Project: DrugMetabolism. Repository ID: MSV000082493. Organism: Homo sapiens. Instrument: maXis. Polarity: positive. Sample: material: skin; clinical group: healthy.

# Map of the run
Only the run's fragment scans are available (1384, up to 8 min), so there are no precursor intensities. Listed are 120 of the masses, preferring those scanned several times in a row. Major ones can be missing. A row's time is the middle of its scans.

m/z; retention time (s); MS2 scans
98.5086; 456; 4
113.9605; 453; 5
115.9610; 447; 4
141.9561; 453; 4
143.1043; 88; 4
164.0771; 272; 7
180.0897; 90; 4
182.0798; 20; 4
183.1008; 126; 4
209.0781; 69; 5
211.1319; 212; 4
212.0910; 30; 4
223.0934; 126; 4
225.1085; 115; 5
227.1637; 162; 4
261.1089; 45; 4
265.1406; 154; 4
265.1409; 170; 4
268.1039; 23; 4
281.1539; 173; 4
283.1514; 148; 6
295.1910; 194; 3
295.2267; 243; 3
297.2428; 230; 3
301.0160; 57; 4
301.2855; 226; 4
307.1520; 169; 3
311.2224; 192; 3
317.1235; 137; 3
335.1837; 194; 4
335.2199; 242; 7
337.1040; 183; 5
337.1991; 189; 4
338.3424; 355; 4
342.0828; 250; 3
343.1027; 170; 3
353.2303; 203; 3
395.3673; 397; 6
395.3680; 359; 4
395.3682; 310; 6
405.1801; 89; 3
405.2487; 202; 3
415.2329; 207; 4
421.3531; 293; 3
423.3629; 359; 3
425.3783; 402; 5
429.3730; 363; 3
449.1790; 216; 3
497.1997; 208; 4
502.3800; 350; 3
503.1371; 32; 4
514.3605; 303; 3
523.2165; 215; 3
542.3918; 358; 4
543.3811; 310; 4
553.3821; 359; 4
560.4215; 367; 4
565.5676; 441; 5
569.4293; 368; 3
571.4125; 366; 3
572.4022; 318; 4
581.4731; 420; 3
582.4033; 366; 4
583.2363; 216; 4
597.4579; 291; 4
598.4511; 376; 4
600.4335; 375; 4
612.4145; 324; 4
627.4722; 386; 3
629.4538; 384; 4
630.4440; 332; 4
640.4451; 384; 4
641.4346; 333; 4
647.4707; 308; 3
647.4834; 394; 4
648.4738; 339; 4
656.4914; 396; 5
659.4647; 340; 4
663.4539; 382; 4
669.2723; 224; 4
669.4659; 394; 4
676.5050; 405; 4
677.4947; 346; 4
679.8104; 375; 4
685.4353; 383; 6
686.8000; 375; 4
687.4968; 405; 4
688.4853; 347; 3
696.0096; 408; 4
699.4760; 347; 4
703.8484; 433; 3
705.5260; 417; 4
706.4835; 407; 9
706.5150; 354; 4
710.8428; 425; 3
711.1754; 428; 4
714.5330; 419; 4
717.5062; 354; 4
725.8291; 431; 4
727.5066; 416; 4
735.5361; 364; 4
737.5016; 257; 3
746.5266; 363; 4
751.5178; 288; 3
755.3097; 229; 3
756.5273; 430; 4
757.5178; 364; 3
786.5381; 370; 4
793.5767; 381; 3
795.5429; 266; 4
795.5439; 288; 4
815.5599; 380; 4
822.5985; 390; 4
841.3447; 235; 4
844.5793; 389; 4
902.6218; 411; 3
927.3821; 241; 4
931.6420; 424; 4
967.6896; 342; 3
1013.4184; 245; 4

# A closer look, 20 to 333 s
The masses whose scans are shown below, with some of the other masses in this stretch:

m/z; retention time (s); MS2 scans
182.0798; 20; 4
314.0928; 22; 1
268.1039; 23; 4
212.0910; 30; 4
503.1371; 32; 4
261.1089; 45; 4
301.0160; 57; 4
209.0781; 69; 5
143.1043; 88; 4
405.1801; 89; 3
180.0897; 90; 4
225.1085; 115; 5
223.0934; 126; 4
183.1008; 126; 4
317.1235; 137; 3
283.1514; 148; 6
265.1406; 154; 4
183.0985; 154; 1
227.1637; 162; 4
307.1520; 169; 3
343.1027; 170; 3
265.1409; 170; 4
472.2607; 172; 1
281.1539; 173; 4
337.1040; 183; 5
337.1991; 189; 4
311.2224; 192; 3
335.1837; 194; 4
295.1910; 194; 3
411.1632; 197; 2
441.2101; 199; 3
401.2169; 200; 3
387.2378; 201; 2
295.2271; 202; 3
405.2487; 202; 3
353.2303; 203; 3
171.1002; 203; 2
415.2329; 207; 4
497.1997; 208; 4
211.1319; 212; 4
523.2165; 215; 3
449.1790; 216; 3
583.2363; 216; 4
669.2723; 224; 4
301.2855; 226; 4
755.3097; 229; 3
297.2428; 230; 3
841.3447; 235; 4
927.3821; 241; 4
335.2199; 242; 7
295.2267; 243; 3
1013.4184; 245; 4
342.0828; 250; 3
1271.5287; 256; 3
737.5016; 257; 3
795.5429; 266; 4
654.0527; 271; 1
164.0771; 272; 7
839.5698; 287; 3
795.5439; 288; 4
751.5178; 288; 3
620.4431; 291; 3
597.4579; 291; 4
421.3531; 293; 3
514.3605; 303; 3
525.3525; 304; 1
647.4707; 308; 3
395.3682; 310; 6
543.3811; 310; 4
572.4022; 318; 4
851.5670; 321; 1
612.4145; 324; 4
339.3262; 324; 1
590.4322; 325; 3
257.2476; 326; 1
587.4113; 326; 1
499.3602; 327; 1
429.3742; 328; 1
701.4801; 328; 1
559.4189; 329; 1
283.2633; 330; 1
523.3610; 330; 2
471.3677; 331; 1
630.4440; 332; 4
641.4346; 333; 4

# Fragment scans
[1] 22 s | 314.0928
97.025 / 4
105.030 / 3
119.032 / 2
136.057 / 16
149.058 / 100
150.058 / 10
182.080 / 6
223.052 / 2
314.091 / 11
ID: No annotation.

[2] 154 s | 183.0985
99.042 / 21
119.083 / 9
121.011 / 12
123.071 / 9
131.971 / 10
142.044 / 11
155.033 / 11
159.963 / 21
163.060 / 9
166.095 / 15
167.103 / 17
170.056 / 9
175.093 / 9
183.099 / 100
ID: Neutral losses: CH2O2 + H2O to 119.083.

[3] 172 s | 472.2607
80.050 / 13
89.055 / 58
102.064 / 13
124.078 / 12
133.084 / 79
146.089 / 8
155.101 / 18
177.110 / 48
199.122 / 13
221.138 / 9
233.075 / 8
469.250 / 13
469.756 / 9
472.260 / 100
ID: By mass alone: 102.064 C3H8N3O+, 80.050 C5H6N+.

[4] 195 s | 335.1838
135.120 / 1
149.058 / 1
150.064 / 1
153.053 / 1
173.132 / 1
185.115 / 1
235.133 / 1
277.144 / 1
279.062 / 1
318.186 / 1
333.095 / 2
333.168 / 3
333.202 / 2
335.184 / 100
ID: Tentative composition C17H28NaO5+. This ion alone may not settle the call.

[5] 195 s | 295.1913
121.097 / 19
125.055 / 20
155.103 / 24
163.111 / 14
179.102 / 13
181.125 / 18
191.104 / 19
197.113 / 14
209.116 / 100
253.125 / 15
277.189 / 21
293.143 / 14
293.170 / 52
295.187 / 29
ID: Ion formula C17H27O4+; adduct and structure open. This scan alone may not settle the call. Much of the strong signal is not assigned to this ion.

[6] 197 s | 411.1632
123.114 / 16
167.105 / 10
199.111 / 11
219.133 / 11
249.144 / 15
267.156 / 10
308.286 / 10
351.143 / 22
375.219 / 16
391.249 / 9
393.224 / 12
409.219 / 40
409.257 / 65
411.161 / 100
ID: Tentative composition C18H28NaO9+. This scan alone may not settle the call.

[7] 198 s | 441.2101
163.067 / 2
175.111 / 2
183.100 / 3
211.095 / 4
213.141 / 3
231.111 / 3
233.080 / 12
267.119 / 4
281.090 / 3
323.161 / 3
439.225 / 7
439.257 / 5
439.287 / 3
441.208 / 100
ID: Tentative composition C20H34NaO9+. This scan alone may not settle the call.

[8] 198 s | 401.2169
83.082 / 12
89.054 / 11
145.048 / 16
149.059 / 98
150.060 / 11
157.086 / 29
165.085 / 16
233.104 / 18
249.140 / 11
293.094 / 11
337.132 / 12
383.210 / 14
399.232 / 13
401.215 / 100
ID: Tentative composition C20H33O8+. This ion alone may not settle the call.

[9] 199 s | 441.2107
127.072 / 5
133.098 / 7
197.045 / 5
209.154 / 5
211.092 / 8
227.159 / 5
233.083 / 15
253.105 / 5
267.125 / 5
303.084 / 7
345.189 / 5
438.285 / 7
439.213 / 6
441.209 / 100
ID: Tentative composition C20H34NaO9+. This scan alone may not settle the call.

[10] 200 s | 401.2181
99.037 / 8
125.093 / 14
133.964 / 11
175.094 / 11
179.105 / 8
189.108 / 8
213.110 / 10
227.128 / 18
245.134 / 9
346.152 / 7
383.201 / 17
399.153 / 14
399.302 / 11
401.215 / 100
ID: Tentative composition C20H33O8+. This ion alone may not settle the call.

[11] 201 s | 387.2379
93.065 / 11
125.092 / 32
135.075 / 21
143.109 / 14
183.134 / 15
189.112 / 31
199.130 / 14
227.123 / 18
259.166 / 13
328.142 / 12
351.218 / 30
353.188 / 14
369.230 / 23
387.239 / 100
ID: Ion formula C20H35O7+; adduct and structure open. This ion alone may not settle the call.

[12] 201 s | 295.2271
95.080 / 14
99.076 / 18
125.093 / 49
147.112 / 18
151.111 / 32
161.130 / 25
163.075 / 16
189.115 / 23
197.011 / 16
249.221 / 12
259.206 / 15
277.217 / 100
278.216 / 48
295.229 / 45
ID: Ion formula C18H31O3+; adduct and structure open. Much of the strong signal is not assigned to this ion.

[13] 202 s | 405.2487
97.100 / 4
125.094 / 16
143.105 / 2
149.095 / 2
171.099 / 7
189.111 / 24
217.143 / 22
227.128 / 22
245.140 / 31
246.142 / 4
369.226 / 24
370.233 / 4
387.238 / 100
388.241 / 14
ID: Tentative composition C20H37O8+.
Fragment ions: 387.238 = C20H35O7+ (H2O lost); 369.226 = C20H33O6+ (2 H2O lost); 245.140 = C12H21O5+; 227.128 = C12H19O4+; 217.143 = C11H21O4+; 189.111 = C9H17O4+; 171.099 = C9H15O3+; 97.100 = C7H13+

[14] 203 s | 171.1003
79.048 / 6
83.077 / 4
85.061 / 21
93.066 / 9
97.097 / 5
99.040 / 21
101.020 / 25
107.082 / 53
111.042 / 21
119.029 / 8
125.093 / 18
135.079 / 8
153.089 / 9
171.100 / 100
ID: Ion formula C9H15O3+; adduct and structure open. This scan alone may not settle the call. Much of the strong signal is not assigned to this ion.

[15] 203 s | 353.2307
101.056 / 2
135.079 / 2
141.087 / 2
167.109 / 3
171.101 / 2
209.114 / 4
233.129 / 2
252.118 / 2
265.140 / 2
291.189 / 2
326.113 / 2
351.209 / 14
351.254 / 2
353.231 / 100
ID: No confident match or formula.

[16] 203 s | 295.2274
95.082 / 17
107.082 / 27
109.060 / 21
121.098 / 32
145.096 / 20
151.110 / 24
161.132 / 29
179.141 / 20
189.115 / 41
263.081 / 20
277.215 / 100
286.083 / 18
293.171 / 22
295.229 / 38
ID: Tentative composition C18H31O3+. Much of the strong signal is not assigned to this ion.

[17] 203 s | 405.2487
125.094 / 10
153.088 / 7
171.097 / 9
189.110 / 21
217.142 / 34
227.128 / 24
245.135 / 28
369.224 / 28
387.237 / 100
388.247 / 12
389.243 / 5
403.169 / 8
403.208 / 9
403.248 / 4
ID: Tentative composition C20H37O8+.
Fragment ions: 387.237 = C20H35O7+ (H2O lost); 369.224 = C20H33O6+ (2 H2O lost); 245.135 = C12H21O5+; 227.128 = C12H19O4+; 217.142 = C11H21O4+; 189.110 = C9H17O4+; 125.094 = C8H13O+

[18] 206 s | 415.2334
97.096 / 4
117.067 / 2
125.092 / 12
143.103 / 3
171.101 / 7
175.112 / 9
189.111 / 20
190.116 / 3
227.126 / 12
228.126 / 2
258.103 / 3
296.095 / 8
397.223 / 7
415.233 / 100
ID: Tentative composition C21H35O8+.
Fragment ions: 415.233 = C21H35O8+ (precursor); 397.223 = C21H33O7+ (H2O lost); 227.126 = C12H19O4+; 189.111 = C9H17O4+; 175.112 = C12H15O+; 171.101 = C9H15O3+

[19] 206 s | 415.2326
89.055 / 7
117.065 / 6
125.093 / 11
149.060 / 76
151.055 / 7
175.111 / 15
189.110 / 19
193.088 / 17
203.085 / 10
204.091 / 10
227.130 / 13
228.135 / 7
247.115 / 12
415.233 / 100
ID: Ion formula C21H35O8+; adduct and structure open. This scan alone may not settle the call. Confidence 0.94.
Fragment ions: 415.233 = C21H35O8+ (precursor); 247.115 = C11H19O6+; 203.085 = C16H11+; 189.110 = C9H17O4+; 175.111 = C12H15O+; 149.060 = C9H9O2+

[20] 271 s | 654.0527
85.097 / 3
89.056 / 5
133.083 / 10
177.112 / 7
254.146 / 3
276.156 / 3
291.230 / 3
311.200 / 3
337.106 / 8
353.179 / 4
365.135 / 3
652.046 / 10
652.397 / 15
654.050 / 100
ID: Unknown.

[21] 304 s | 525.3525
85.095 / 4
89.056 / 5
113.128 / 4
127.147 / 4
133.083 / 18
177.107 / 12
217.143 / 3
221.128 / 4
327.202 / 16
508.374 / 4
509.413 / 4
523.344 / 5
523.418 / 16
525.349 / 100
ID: By mass alone: 127.147 C9H19+.

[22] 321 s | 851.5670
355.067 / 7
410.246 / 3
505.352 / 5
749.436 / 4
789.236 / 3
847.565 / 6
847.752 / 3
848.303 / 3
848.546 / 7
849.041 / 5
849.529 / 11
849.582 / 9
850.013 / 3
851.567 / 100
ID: Tentative composition C49H80NaO10+. This ion alone may not settle the call.

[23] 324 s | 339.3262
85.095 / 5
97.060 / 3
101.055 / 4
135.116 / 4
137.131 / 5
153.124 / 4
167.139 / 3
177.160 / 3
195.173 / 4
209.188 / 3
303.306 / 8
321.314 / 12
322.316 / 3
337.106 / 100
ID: Ion formula C22H43O2+; adduct and structure open. This scan alone may not settle the call. Much of the strong signal is not assigned to this ion.

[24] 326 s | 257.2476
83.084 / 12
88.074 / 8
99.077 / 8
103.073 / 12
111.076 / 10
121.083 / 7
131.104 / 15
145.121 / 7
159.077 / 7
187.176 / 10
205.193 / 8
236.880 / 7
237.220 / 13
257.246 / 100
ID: Tentative composition C16H33O2+.

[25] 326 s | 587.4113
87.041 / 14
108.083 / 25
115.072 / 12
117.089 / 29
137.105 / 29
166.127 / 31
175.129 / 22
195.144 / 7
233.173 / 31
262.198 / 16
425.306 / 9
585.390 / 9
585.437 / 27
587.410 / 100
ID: Tentative composition C30H60NaO9+. This scan alone may not settle the call.

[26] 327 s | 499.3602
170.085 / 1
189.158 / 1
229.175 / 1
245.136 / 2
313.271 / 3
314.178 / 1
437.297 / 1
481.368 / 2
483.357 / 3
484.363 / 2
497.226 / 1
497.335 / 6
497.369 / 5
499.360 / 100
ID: No confident match or formula.

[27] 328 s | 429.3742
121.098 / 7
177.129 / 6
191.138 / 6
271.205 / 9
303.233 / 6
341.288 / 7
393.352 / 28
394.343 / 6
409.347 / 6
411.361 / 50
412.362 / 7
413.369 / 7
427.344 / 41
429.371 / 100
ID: Tentative composition C29H49O2+. Confidence 0.82.
Fragment ions: 429.371 = C29H49O2+ (precursor); 411.361 = C29H47O+ (H2O lost); 393.352 = C29H45+ (2 H2O lost); 303.233 = C20H31O2+; 271.205 = C19H27O+

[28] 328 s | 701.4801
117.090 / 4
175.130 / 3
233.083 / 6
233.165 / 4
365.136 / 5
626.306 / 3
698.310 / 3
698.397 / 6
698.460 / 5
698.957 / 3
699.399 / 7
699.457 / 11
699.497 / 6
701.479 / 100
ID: Tentative composition C36H70NaO11+. This scan alone may not settle the call.

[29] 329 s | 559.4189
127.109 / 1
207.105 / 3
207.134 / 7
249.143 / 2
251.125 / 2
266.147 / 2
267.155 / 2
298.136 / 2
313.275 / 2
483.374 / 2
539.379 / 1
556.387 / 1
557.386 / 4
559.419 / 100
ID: Ion C29H60NaO8+, likely [M+Na]+ of C29H60O8; structure open. This ion alone may not settle the call. Confidence 0.86.
Fragment ions: 559.419 = C29H60NaO8+ (precursor); 313.275 = C19H37O3+

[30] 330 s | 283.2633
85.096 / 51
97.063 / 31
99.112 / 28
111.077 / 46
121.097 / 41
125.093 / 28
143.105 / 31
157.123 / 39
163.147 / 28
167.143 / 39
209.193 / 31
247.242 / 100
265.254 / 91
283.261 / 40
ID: Ion formula C18H35O2+; adduct and structure open. Much of the strong signal is not assigned to this ion.

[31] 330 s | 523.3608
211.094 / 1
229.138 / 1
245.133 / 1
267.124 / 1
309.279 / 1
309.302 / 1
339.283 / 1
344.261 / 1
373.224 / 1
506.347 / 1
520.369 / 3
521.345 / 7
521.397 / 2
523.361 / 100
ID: Tentative composition C28H52NaO7+. This scan alone may not settle the call.

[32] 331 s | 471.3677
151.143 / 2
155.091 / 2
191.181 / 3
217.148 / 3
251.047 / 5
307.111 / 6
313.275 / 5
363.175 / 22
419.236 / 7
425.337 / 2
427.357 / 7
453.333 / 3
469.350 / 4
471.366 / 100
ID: Ion formula C25H52NaO6+; adduct and structure open. This ion alone may not settle the call.

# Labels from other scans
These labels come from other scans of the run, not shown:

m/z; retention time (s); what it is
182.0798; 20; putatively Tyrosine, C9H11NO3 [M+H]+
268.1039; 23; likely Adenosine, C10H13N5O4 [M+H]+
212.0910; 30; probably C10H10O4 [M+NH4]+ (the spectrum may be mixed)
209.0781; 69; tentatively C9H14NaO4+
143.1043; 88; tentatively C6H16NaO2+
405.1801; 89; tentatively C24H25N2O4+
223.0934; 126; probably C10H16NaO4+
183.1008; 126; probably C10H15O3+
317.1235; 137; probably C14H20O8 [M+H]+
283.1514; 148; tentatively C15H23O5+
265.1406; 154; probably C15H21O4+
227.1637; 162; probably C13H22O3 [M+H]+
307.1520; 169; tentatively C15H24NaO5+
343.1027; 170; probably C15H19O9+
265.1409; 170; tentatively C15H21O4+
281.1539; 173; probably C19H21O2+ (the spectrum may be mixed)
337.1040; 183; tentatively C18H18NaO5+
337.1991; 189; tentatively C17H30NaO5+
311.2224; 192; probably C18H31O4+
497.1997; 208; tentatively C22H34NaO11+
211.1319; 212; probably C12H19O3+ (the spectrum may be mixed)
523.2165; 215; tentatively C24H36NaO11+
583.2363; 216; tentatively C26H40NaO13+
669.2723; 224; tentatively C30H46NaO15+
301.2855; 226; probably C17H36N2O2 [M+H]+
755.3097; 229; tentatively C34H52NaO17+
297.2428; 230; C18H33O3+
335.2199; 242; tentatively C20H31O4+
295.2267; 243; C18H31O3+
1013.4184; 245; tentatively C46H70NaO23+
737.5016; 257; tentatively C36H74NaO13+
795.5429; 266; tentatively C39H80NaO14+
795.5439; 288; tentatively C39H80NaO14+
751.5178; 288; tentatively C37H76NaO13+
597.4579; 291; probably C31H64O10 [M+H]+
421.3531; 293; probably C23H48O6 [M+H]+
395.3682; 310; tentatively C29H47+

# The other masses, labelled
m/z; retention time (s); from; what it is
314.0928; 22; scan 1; unassigned
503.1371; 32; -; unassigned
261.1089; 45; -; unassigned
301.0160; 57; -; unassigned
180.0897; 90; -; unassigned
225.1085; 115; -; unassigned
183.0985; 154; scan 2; unassigned
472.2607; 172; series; likely an ethoxylated polymer, in a series with steps of C2H4O
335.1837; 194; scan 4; tentatively C17H28NaO5+
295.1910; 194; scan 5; probably C17H27O4+ (the spectrum may be mixed)
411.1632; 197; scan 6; tentatively C18H28NaO9+
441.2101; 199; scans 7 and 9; tentatively C20H34NaO9+
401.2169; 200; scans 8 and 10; tentatively C20H33O8+
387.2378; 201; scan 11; probably C20H35O7+
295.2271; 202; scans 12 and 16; probably C18H31O3+ (the spectrum may be mixed)
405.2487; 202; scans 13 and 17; tentatively C20H37O8+
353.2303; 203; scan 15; unassigned
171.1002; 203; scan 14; probably C9H15O3+ (the spectrum may be mixed)
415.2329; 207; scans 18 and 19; tentatively C21H35O8+
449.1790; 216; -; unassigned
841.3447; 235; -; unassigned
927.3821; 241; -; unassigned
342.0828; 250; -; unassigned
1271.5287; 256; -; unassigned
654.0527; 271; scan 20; unassigned
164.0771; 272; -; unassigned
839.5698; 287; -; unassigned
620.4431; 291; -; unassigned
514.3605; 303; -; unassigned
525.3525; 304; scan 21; unassigned
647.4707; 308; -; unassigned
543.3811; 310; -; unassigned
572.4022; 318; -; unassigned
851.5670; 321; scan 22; tentatively C49H80NaO10+, in a PEG-type series, so probably a contaminant
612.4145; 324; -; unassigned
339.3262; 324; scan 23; probably C22H43O2+ (the spectrum may be mixed)
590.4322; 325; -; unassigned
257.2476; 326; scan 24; tentatively C16H33O2+
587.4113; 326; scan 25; tentatively C30H60NaO9+
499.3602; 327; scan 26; unassigned
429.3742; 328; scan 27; tentatively C29H49O2+
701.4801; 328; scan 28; tentatively C36H70NaO11+
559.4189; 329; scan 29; probably C29H60O8 [M+Na]+, in a PEG-type series, so probably a contaminant
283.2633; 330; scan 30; probably C18H35O2+ (the spectrum may be mixed)
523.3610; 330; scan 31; tentatively C28H52NaO7+
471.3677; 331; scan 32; probably C25H52NaO6+, in a PEG-type series, so probably a contaminant
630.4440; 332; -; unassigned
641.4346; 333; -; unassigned